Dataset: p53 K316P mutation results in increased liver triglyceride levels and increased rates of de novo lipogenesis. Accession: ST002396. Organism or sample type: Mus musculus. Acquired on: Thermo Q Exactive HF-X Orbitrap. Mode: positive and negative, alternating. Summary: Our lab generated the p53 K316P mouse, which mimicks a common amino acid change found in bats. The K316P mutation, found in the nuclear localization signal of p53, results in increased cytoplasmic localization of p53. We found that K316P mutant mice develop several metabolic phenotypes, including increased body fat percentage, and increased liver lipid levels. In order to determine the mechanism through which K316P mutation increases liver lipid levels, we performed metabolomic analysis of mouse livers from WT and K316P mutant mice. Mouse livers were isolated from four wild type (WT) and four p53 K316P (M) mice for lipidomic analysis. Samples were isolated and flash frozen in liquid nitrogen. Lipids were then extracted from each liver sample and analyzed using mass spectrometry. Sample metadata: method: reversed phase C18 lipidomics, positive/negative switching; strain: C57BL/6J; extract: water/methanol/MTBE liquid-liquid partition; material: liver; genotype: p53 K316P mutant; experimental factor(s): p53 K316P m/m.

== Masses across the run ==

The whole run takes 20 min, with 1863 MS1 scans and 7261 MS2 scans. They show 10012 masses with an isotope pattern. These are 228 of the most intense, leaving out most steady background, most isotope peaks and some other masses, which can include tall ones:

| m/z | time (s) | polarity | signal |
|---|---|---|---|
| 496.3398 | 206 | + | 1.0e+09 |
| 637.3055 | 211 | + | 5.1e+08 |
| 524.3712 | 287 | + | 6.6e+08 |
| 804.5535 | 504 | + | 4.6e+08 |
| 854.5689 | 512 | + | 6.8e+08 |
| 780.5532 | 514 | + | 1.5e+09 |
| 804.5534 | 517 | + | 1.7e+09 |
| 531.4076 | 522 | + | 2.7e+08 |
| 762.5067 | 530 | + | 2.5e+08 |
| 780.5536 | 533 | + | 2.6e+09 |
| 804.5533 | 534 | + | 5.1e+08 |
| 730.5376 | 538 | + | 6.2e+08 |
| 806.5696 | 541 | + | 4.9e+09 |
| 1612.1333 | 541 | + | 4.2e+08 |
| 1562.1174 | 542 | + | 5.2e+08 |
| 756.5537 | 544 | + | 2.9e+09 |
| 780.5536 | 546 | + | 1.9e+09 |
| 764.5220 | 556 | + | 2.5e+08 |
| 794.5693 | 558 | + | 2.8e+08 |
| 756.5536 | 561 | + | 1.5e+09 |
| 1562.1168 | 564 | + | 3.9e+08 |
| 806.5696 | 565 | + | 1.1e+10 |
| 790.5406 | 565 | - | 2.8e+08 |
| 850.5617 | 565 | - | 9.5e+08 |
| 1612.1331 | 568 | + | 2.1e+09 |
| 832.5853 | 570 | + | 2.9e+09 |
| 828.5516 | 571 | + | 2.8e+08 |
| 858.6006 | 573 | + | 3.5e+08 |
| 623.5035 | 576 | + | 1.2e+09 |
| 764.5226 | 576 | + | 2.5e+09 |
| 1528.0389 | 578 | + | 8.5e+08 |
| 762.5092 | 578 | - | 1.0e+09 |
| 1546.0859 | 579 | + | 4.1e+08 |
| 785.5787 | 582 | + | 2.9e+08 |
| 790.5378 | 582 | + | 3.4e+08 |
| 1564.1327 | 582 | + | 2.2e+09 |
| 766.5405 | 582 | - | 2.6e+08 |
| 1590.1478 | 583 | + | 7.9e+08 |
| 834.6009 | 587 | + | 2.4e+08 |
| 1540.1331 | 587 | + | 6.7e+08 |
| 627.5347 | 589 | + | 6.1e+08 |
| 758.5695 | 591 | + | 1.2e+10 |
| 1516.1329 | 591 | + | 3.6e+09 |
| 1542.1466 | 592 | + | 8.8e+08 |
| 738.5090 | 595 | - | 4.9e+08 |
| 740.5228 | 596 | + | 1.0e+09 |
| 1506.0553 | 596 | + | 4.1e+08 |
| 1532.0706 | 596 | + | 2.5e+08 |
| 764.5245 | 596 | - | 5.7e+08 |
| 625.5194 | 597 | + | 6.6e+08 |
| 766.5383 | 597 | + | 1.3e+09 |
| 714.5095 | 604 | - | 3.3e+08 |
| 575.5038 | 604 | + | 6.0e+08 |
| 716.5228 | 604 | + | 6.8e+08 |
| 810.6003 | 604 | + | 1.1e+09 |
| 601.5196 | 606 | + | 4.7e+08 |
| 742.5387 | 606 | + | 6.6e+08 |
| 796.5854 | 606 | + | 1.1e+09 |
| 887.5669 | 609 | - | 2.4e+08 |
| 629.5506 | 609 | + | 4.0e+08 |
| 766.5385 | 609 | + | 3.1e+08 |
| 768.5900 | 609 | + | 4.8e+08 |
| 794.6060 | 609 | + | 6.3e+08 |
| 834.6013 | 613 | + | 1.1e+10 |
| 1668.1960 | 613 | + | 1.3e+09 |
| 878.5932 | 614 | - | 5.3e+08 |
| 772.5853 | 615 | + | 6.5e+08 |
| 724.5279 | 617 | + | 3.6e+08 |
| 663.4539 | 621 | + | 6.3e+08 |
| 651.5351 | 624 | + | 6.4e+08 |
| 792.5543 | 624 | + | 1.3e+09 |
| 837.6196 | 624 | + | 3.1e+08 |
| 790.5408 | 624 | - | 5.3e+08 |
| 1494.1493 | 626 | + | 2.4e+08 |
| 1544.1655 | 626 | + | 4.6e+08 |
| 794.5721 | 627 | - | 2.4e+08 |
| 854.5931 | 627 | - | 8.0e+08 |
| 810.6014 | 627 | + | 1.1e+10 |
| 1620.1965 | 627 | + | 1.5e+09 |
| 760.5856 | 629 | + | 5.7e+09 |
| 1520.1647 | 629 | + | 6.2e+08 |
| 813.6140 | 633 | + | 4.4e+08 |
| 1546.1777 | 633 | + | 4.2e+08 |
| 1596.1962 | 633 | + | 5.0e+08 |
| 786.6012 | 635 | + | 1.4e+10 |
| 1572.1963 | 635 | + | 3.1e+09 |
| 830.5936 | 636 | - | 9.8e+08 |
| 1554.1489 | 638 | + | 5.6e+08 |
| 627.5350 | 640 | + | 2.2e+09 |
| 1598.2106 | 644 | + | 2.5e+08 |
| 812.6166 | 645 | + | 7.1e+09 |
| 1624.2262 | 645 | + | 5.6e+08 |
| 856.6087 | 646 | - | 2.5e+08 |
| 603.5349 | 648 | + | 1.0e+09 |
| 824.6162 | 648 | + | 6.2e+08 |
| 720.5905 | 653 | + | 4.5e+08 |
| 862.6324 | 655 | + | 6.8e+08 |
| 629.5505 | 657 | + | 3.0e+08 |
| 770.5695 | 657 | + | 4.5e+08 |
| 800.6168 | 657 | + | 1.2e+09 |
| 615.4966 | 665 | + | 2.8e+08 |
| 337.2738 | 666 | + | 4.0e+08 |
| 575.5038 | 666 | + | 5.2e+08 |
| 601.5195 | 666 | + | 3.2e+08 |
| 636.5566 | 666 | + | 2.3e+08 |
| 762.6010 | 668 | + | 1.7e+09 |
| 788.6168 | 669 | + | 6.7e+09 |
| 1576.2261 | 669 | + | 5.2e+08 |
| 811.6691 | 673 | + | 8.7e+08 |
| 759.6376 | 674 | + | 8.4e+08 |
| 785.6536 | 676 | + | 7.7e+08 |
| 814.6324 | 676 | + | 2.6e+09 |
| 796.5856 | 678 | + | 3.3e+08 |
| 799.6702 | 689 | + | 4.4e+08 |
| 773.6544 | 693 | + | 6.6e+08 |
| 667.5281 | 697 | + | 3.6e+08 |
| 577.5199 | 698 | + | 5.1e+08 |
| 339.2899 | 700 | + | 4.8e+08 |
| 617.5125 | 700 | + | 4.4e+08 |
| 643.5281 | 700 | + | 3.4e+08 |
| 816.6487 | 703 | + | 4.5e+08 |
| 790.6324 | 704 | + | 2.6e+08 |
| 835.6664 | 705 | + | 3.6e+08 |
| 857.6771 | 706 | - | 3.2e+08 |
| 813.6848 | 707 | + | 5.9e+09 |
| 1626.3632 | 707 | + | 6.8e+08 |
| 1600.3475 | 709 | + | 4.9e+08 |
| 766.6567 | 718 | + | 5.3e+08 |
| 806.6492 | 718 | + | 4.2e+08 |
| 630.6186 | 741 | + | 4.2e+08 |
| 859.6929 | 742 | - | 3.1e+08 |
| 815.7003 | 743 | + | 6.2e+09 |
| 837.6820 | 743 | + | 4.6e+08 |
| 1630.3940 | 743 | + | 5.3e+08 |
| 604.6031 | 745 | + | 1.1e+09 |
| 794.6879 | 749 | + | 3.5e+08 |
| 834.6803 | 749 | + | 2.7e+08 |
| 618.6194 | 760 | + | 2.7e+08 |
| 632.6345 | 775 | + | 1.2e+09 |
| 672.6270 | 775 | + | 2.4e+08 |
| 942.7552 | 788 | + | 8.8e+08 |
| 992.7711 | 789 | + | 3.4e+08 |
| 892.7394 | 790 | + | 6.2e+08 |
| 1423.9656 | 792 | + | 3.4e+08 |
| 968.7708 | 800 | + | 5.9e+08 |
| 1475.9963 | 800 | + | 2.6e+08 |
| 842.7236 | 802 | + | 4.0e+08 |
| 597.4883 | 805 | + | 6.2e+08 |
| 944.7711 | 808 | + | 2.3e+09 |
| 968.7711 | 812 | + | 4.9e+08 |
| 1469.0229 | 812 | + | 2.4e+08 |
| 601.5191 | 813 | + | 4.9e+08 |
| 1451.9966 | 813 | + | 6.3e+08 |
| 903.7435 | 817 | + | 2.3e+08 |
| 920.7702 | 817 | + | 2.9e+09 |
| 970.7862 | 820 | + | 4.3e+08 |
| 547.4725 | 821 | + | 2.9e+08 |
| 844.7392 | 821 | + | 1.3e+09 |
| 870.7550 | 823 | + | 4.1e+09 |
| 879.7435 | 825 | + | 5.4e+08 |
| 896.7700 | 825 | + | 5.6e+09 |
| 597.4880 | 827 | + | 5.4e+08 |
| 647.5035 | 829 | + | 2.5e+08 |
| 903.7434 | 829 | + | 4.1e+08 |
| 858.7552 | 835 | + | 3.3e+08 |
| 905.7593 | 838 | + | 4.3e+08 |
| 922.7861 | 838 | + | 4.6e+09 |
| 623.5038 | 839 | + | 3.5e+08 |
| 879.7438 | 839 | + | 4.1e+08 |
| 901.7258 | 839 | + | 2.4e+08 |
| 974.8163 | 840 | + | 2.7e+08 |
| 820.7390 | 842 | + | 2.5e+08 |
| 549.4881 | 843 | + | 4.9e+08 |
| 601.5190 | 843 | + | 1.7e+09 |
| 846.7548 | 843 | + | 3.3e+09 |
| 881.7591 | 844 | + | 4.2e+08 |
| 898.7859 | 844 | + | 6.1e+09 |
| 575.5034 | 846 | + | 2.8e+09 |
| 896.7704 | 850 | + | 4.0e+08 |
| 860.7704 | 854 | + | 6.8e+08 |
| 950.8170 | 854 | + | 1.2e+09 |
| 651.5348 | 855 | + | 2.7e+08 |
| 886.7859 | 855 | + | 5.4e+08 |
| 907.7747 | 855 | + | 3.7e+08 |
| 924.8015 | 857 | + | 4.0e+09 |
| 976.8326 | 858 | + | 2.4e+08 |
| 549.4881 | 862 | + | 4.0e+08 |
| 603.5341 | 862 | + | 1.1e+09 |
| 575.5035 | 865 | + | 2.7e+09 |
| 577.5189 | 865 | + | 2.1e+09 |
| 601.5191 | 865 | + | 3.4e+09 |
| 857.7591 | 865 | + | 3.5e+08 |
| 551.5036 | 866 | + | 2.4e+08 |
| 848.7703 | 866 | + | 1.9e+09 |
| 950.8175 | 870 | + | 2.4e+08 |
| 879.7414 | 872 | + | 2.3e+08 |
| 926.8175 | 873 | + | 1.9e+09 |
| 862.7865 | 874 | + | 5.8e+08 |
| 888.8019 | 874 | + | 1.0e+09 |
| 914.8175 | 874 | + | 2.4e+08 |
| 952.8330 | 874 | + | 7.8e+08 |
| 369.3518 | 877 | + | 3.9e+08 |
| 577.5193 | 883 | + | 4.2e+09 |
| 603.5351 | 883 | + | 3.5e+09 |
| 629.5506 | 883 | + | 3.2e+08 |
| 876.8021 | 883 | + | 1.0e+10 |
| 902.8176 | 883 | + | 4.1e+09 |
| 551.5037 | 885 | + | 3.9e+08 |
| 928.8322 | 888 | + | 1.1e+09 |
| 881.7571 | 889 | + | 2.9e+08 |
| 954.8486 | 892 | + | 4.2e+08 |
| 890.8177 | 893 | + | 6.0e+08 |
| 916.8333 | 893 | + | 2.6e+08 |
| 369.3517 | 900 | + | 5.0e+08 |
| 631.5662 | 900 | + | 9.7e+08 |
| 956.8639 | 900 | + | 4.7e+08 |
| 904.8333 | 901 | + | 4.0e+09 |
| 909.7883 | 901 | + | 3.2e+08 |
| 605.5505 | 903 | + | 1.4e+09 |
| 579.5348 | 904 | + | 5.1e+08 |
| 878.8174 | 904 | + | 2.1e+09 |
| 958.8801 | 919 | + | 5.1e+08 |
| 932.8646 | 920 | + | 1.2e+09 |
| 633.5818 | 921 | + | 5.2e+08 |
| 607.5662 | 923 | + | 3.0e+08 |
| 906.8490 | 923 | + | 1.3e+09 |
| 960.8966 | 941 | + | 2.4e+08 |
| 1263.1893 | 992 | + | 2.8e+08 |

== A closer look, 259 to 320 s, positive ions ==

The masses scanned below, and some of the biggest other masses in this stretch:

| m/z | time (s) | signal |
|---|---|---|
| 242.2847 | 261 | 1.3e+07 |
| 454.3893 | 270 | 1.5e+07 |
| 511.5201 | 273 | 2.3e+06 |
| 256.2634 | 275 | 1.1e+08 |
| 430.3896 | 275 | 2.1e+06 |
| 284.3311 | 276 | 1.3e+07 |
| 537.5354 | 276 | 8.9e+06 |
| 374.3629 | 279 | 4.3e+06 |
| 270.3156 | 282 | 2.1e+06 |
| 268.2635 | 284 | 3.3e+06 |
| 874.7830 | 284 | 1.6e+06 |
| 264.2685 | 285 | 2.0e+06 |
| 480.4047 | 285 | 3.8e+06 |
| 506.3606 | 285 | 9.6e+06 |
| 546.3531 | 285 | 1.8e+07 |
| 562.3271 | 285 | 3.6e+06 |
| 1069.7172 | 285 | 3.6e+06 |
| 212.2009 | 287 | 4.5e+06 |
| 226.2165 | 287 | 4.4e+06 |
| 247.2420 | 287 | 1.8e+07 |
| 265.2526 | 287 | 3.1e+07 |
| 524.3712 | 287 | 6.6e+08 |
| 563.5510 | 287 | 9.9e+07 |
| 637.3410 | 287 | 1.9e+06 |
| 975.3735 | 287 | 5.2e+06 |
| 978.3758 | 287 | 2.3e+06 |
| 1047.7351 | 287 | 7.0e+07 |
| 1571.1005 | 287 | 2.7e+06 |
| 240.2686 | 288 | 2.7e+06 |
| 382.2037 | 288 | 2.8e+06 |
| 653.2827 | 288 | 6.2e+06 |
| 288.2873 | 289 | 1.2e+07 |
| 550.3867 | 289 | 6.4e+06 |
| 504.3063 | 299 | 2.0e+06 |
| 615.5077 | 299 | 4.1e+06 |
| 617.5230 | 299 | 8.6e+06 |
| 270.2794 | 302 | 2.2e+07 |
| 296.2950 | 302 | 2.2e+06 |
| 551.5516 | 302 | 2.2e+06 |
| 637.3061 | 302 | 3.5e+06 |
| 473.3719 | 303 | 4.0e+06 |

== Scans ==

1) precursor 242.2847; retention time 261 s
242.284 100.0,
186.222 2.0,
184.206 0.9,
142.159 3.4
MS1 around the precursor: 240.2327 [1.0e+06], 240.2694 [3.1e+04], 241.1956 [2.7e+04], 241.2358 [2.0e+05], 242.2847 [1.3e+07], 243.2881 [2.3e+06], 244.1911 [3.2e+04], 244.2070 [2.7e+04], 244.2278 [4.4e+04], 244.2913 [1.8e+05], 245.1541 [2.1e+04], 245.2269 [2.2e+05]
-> Likely Tetrabutylammonium, CCCC[N+](CCCC)(CCCC)CCCC or a close isomer (C16H36N, [M]+). Estimated probability 0.88.
Annotated peaks: 242.284 C16H36N+ precursor; 186.222 C12H28N+; 184.206 C12H26N+; 142.159 C9H20N+
Structure candidates for C16H36N [M]+, most likely first: 48% Tetrabutylammonium, CCCC[N+](CCCC)(CCCC)CCCC; 52% something else

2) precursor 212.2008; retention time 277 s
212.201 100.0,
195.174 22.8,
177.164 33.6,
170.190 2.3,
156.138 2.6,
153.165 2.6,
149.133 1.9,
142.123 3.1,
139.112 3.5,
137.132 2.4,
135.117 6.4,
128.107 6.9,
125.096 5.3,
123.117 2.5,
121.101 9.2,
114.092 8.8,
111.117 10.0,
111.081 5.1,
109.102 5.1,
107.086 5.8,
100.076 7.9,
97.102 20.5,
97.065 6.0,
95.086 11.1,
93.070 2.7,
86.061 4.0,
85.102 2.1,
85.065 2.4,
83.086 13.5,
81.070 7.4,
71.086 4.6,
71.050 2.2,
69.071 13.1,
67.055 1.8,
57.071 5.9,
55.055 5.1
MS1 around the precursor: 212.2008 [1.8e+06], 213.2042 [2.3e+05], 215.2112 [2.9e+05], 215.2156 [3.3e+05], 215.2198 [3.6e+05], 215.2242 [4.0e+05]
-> Composition C13H26NO+; not identified further. Estimated probability 1.00.
Annotated peaks: 212.201 C13H26NO+ precursor; 195.174 C13H23O+; 177.164 C13H21+; 170.190 C11H24N+; 156.138 C9H18NO+; 153.165 C11H21+; 149.133 C11H17+; 142.123 C8H16NO+; 139.112 C9H15O+; 137.132 C10H17+; 135.117 C10H15+; 128.107 C7H14NO+; 125.096 C8H13O+; 123.117 C9H15+; 114.092 C6H12NO+; 111.117 C8H15+; 111.081 C7H11O+; 109.102 C8H13+; 107.086 C8H11+; 100.076 C5H10NO+; 97.102 C7H13+; 97.065 C6H9O+; 95.086 C7H11+; 93.070 C7H9+; 86.061 C4H8NO+; 85.102 C6H13+; 85.065 C5H9O+; 83.086 C6H11+; 81.070 C6H9+; 71.086 C5H11+; 71.050 C4H7O+; 69.071 C5H9+; 67.055 C5H7+; 57.071 C4H9+; 55.055 C4H7+

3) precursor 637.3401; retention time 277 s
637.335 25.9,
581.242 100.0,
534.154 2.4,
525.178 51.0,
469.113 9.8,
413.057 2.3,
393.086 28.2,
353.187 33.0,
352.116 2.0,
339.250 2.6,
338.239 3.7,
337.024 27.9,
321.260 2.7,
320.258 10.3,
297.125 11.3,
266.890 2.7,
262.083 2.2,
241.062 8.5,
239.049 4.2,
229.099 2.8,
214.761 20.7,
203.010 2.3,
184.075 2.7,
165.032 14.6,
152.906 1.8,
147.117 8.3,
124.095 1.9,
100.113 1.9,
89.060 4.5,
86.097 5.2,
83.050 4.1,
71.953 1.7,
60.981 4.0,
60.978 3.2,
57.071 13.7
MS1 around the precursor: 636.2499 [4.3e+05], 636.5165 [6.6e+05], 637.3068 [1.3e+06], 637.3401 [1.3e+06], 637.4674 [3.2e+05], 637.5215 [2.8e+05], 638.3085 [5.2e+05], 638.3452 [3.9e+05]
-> Low-mass fragments fit 147.117 C11H15+, 86.097 C5H12N+, 57.071 C4H9+. No confident formula. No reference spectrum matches. The spectrum may be mixed.

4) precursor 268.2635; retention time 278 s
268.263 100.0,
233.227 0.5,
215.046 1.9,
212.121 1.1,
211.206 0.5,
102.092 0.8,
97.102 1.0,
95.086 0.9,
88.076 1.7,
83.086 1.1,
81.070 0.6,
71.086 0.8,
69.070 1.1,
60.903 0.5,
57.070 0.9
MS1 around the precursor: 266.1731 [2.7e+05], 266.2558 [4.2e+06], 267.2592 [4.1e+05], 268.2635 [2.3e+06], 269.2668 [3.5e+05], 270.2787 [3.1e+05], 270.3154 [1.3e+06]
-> Composition C17H34NO+; not identified further. This scan alone may not settle the call. Estimated probability 0.95.
Annotated peaks: 268.263 C17H34NO+ precursor; 233.227 C17H29+; 211.206 C14H27O+; 102.092 C5H12NO+; 97.102 C7H13+; 95.086 C7H11+; 88.076 C4H10NO+; 83.086 C6H11+; 81.070 C6H9+; 71.086 C5H11+; 69.070 C5H9+; 57.070 C4H9+
Structure candidates for C17H33NO [M+H]+, most likely first: 43% azacyclooctadecan-2-one, O=C1CCCCCCCCCCCCCCCCN1; 57% something else

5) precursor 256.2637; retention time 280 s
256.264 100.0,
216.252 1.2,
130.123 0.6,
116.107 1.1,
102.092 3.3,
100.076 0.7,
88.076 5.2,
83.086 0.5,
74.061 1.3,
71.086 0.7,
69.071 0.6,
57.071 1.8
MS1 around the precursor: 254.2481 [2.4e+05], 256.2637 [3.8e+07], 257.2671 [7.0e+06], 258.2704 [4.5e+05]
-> Level 2: Palmitamide | C16H33NO | [M+H]+ | CCCCCCCCCCCCCCCC(N)=O Branching and double-bond position are not determined by this spectrum.
Annotated peaks: 256.264 C16H34NO+ precursor; 130.123 C7H16NO+; 116.107 C6H14NO+; 102.092 C5H12NO+; 100.076 C5H10NO+; 88.076 C4H10NO+; 83.086 C6H11+; 74.061 C3H8NO+; 71.086 C5H11+; 69.071 C5H9+; 57.071 C4H9+

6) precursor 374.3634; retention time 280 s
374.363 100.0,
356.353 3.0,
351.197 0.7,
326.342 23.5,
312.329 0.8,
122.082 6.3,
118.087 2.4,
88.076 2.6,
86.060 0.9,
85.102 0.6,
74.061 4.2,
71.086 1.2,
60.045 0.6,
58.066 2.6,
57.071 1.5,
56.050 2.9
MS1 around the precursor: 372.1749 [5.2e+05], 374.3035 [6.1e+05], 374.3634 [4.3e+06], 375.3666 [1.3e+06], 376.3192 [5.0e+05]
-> Tentatively N,N-bis(2-hydroxyethyl)octadecan-1-amine oxide, CCCCCCCCCCCCCCCCCC[N+]([O-])(CCO)CCO or a related isomer (C22H47NO3, [M+H]+). Estimated probability 0.60.
Annotated peaks: 374.363 C22H48NO3+ precursor; 356.353 C22H46NO2+; 326.342 C21H44NO+; 122.082 C4H12NO3+; 118.087 C5H12NO2+; 88.076 C4H10NO+; 74.061 C3H8NO+; 71.086 C5H11+; 58.066 C3H8N+; 57.071 C4H9+; 56.050 C3H6N+

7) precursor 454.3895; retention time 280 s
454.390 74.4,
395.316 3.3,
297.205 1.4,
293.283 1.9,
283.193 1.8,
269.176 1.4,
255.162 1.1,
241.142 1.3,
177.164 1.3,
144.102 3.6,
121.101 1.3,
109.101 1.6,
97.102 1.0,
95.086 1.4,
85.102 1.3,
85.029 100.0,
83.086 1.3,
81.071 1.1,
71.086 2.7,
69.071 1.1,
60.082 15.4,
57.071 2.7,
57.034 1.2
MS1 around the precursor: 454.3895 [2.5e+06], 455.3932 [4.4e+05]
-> [M+H]+ of CAR 20:1, C27H51NO4 (rule-based lipid annotation).
Annotated peaks: 454.390 C27H52NO4+ precursor; 85.029 C4H5O2+; 60.082 C3H10N+

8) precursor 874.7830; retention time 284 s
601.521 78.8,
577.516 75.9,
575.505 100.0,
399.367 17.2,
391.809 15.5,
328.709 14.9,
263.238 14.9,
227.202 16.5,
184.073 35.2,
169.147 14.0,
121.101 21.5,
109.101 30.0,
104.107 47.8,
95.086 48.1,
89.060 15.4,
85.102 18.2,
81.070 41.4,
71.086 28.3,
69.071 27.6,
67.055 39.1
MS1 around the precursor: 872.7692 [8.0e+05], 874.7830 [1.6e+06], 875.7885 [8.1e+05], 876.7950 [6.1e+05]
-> Low-mass fragments fit 121.101 C9H13+, 109.101 C8H13+, 104.107 C5H14NO+, 95.086 C7H11+, 89.060 C4H9O2+, 85.102 C6H13+, 81.070 C6H9+, 71.086 C5H11+, 69.071 C5H9+, 67.055 C5H7+. Commonly read as 104.107 (choline), 89.060 (polyethylene glycol unit), though other structures fit. No confident formula. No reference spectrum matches.

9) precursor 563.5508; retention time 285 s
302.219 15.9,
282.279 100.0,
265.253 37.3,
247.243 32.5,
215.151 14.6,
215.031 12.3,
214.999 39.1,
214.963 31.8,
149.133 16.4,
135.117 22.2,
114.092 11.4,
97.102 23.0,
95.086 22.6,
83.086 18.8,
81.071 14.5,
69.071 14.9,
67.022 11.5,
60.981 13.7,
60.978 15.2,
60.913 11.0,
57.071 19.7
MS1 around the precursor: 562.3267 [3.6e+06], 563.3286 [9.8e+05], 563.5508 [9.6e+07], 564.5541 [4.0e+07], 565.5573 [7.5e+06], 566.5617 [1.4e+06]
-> Tentative composition C36H71N2O2+.

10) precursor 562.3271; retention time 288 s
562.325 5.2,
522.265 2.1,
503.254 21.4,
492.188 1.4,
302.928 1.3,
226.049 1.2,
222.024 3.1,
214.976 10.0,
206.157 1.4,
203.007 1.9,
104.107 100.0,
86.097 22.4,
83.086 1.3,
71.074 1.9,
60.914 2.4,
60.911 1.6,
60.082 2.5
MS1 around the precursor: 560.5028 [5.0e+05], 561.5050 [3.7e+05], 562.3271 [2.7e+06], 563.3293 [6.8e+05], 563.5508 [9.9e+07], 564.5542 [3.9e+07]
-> A weak lead: LPC 18:0, C26H54NO7P, [M+K]+. Estimated probability 0.56.
Annotated peaks: 562.325 C26H54KNO7P+ precursor; 503.254 C23H45KO7P+; 104.107 C5H14NO+; 86.097 C5H12N+

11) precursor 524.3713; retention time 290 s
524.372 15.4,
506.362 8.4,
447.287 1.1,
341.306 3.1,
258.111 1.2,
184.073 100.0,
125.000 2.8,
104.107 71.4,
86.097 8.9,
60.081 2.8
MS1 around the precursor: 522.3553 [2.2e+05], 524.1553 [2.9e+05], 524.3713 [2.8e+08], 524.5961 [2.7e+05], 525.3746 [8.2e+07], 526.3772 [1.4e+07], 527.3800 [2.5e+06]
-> Appears at about the same time as scan 10, and together they fit one molecule, C26H54NO7P, as [M+K]+ there and [M+H]+ here. Fragments are those of a lysophosphatidylcholine. Mass fits LPC 18:0, C26H54NO7P, as [M+H]+.
Annotated peaks: 524.372 C26H55NO7P+ precursor; 506.362 C26H53NO6P+; 184.073 C5H15NO4P+; 104.107 C5H14NO+; 86.097 C5H12N+

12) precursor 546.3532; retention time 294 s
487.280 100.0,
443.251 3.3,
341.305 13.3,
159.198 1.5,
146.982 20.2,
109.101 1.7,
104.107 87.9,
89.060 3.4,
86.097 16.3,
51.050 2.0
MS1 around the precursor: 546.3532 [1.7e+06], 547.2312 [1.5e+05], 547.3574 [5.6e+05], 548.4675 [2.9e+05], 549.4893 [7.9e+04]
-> Elutes with scan 11, and the two masses fit one molecule, C26H54NO7P, as [M+H]+ there and [M+Na]+ here. [M+Na]+ of LPC 18:0, C26H54NO7P; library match, given at the level the spectrum supports.
Annotated peaks: 487.280 C23H45NaO7P+; 146.982 C2H5NaO4P+; 109.101 C8H13+; 104.107 C5H14NO+; 86.097 C5H12N+

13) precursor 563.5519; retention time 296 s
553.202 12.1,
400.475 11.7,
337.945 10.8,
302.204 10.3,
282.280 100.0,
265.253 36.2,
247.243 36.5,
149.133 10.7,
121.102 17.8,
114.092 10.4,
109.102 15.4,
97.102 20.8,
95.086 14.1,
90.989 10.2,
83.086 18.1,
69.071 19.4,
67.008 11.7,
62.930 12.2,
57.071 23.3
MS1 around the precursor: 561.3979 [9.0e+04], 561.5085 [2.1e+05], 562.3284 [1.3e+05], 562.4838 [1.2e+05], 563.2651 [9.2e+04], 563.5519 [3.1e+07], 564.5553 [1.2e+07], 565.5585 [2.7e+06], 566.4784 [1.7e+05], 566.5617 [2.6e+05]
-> Composition C36H71N2O2+; not identified further. Estimated probability 1.00.
Annotated peaks: 282.280 C18H36NO+; 265.253 C18H33O+; 247.243 C18H31+; 149.133 C11H17+; 121.102 C9H13+; 114.092 C6H12NO+; 109.102 C8H13+; 97.102 C7H13+; 95.086 C7H11+; 83.086 C6H11+; 69.071 C5H9+; 57.071 C4H9+

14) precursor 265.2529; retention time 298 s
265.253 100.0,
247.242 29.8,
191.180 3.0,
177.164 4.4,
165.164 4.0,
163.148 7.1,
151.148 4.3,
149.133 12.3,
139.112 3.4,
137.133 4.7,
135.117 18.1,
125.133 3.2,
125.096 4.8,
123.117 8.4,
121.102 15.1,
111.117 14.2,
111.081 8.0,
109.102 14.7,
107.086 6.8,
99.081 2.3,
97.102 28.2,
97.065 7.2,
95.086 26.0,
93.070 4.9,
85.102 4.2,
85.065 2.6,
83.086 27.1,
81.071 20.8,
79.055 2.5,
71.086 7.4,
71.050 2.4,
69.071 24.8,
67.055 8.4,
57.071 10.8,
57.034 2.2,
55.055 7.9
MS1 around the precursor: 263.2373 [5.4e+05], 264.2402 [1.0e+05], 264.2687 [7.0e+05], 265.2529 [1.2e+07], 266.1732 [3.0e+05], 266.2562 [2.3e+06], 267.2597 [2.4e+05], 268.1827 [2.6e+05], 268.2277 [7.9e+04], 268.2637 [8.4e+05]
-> This mass peaks at the same time as that of scan 9, which has this ion among its fragments, so it may be a piece formed before the scan. From this scan alone: Composition C18H33O+; not identified further. Estimated probability 1.00.
Annotated peaks: 265.253 C18H33O+ precursor; 247.242 C18H31+; 191.180 C14H23+; 177.164 C13H21+; 165.164 C12H21+; 163.148 C12H19+; 151.148 C11H19+; 149.133 C11H17+; 139.112 C9H15O+; 137.133 C10H17+; 135.117 C10H15+; 125.133 C9H17+; 125.096 C8H13O+; 123.117 C9H15+; 121.102 C9H13+; 111.117 C8H15+; 111.081 C7H11O+; 109.102 C8H13+; 107.086 C8H11+; 99.081 C6H11O+; 97.102 C7H13+; 97.065 C6H9O+; 95.086 C7H11+; 93.070 C7H9+; 85.102 C6H13+; 85.065 C5H9O+; 83.086 C6H11+; 81.071 C6H9+; 79.055 C6H7+; 71.086 C5H11+; 71.050 C4H7O+; 69.071 C5H9+; 67.055 C5H7+; 57.071 C4H9+; 57.034 C3H5O+; 55.055 C4H7+

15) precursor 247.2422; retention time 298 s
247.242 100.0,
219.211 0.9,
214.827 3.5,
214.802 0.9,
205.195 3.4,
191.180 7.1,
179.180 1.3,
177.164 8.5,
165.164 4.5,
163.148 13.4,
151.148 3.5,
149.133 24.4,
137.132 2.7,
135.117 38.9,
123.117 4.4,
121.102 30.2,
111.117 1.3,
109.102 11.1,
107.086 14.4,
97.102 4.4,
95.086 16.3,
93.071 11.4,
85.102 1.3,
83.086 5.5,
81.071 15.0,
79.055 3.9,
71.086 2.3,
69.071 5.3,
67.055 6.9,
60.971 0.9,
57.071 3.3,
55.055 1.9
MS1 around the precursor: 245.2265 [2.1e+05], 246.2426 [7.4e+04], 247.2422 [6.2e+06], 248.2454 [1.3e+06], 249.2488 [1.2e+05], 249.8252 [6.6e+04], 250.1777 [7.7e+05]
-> This mass peaks at the same time as that of scan 9, which has this ion among its fragments, so it may be a piece broken off in the ion source. From this scan alone: Composition C18H31+; not identified further. Estimated probability 1.00.
Annotated peaks: 247.242 C18H31+ precursor; 205.195 C15H25+; 191.180 C14H23+; 177.164 C13H21+; 165.164 C12H21+; 163.148 C12H19+; 151.148 C11H19+; 149.133 C11H17+; 137.132 C10H17+; 135.117 C10H15+; 123.117 C9H15+; 121.102 C9H13+; 109.102 C8H13+; 107.086 C8H11+; 97.102 C7H13+; 95.086 C7H11+; 93.071 C7H9+; 83.086 C6H11+; 81.071 C6H9+; 79.055 C6H7+; 71.086 C5H11+; 69.071 C5H9+; 67.055 C5H7+; 57.071 C4H9+; 55.055 C4H7+

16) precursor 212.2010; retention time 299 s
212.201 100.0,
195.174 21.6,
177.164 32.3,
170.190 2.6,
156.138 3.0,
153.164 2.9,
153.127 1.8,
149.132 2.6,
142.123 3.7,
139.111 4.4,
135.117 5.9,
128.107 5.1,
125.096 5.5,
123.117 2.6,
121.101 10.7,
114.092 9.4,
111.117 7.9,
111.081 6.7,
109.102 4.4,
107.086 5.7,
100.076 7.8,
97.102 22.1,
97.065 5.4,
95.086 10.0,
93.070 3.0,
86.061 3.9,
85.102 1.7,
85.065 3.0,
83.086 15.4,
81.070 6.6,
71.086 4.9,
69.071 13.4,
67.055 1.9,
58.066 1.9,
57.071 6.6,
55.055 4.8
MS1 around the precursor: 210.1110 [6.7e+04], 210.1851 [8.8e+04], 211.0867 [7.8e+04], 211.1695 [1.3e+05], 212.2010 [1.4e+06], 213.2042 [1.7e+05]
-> Composition C13H26NO+; not identified further. Estimated probability 1.00.
Annotated peaks: 212.201 C13H26NO+ precursor; 195.174 C13H23O+; 177.164 C13H21+; 170.190 C11H24N+; 156.138 C9H18NO+; 153.164 C11H21+; 153.127 C10H17O+; 149.132 C11H17+; 142.123 C8H16NO+; 139.111 C9H15O+; 135.117 C10H15+; 128.107 C7H14NO+; 125.096 C8H13O+; 123.117 C9H15+; 114.092 C6H12NO+; 111.117 C8H15+; 111.081 C7H11O+; 109.102 C8H13+; 107.086 C8H11+; 100.076 C5H10NO+; 97.102 C7H13+; 97.065 C6H9O+; 95.086 C7H11+; 93.070 C7H9+; 86.061 C4H8NO+; 85.102 C6H13+; 85.065 C5H9O+; 83.086 C6H11+; 81.070 C6H9+; 71.086 C5H11+; 69.071 C5H9+; 67.055 C5H7+; 58.066 C3H8N+; 57.071 C4H9+; 55.055 C4H7+

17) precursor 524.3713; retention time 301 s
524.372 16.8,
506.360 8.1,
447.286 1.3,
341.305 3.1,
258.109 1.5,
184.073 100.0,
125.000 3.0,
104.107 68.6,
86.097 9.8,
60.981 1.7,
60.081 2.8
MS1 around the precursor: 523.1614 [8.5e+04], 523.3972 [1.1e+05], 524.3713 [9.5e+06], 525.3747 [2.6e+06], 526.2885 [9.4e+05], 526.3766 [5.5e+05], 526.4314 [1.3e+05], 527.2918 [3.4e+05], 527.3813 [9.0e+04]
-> This mass peaks at the same time as that of scan 10, and the two masses fit one molecule, C26H54NO7P, as [M+K]+ there and [M+H]+ here. [M+H]+ of LPC 18:0, C26H54NO7P (rule-based lipid annotation). The spectrum gives chain length, not branching or attachment site.
Annotated peaks: 524.372 C26H55NO7P+ precursor; 506.360 C26H53NO6P+; 184.073 C5H15NO4P+; 104.107 C5H14NO+; 86.097 C5H12N+

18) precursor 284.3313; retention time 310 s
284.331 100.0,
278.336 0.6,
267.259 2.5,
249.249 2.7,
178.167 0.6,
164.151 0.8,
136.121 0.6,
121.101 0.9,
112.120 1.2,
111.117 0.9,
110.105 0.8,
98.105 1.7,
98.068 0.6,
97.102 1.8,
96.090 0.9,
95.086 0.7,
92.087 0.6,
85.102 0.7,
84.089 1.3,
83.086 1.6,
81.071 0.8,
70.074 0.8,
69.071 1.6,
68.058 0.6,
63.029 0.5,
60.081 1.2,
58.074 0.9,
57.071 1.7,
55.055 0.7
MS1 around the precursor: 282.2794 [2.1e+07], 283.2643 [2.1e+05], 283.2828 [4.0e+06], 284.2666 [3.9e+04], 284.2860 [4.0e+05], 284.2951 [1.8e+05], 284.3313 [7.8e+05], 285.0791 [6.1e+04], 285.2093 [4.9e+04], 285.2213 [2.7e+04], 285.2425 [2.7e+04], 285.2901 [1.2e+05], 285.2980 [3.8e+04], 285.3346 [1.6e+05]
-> Tentative composition C19H42N+. The call may need more than this one scan.

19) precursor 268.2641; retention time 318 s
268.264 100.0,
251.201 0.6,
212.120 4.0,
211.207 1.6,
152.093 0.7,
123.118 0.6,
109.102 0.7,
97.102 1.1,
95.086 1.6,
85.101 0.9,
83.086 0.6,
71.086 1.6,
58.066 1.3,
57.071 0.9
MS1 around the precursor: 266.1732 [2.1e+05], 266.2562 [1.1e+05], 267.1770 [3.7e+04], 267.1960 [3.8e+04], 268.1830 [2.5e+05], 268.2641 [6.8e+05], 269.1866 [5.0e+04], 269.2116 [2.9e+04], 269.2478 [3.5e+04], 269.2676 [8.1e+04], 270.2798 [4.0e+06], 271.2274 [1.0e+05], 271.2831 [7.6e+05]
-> Composition C17H34NO+; not identified further. Estimated probability 1.00.
Annotated peaks: 268.264 C17H34NO+ precursor; 211.207 C14H27O+; 123.118 C9H15+; 109.102 C8H13+; 97.102 C7H13+; 95.086 C7H11+; 85.101 C6H13+; 83.086 C6H11+; 71.086 C5H11+; 58.066 C3H8N+; 57.071 C4H9+

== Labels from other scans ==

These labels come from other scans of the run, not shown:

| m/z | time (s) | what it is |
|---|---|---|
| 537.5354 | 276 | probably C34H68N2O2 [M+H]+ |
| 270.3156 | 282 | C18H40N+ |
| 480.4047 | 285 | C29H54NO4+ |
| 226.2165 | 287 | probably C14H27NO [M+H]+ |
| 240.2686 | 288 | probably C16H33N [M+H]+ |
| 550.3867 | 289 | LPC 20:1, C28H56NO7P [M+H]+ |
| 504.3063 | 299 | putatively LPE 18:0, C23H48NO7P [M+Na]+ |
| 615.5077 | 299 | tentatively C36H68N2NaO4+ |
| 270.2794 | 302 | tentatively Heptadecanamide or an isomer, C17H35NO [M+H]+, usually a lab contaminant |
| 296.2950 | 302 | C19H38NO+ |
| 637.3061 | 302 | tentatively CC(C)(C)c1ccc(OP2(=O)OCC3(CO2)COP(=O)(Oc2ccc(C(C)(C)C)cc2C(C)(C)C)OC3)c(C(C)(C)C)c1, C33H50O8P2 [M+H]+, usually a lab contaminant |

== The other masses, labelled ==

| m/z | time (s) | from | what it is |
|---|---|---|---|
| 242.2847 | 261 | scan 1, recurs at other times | likely Tetrabutylammonium or an isomer, C16H36N [M]+, usually a lab contaminant (perhaps background, or a peak's tail) |
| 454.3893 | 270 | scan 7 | CAR 20:1, C27H51NO4 [M+H]+ |
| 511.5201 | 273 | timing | probably [2M+H]+ of the molecule that gives 256.2634 (putatively Palmitamide or an isomer), usually a lab contaminant |
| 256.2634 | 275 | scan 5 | putatively Palmitamide or an isomer, C16H33NO [M+H]+, usually a lab contaminant |
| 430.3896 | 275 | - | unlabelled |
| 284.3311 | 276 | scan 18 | tentatively C19H42N+ |
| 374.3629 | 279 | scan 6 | tentatively N,N-bis(2-hydroxyethyl)octadecan-1-amine oxide or an isomer, C22H47NO3 [M+H]+, usually a lab contaminant |
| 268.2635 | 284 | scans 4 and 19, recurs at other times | probably C17H34NO+ (perhaps background, or a peak's tail) |
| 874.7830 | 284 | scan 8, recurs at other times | unlabelled (perhaps background, or a peak's tail) |
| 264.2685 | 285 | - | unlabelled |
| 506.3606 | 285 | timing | probably [M+H-H2O]+ of the molecule that gives 524.3712 (LPC 18:0) |
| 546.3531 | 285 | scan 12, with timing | probably [M+Na]+ of the molecule that gives 524.3712 (LPC 18:0) |
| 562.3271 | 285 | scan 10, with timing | probably [M+K]+ of the molecule that gives 524.3712 (LPC 18:0) |
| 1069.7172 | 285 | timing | probably [2M+Na]+ of the molecule that gives 524.3712 (LPC 18:0) |
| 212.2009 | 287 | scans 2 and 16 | C13H26NO+ |
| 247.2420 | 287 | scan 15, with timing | C18H31+, probably an in-source fragment of the molecule that gives 563.5510 (tentatively C36H71N2O2+) |
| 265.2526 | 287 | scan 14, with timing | C18H33O+, probably an in-source fragment of the molecule that gives 563.5510 (tentatively C36H71N2O2+) |
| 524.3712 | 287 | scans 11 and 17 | LPC 18:0, C26H54NO7P [M+H]+ |
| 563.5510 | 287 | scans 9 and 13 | tentatively C36H71N2O2+ |
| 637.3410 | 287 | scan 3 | unlabelled |
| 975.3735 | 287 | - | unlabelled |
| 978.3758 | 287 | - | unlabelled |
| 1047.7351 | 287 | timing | probably [2M+H]+ of the molecule that gives 524.3712 (LPC 18:0) |
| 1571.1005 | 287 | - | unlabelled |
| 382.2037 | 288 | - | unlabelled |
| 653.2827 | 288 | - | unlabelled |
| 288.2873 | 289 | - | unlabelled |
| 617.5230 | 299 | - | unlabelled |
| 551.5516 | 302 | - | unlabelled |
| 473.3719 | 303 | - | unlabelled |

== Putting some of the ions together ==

- At 275 s, 2 masses probably come from one molecule, putatively Palmitamide or an isomer (C16H33NO), usually a lab contaminant: 256.2634 [M+H]+ and 511.5201 [2M+H]+.
- At 287 s, 6 masses probably come from one molecule, LPC 18:0 (C26H54NO7P): 524.3712 [M+H]+, 546.3531 [M+Na]+, 562.3271 [M+K]+, 506.3606 [M+H-H2O]+, 1047.7351 [2M+H]+ and 1069.7172 [2M+Na]+.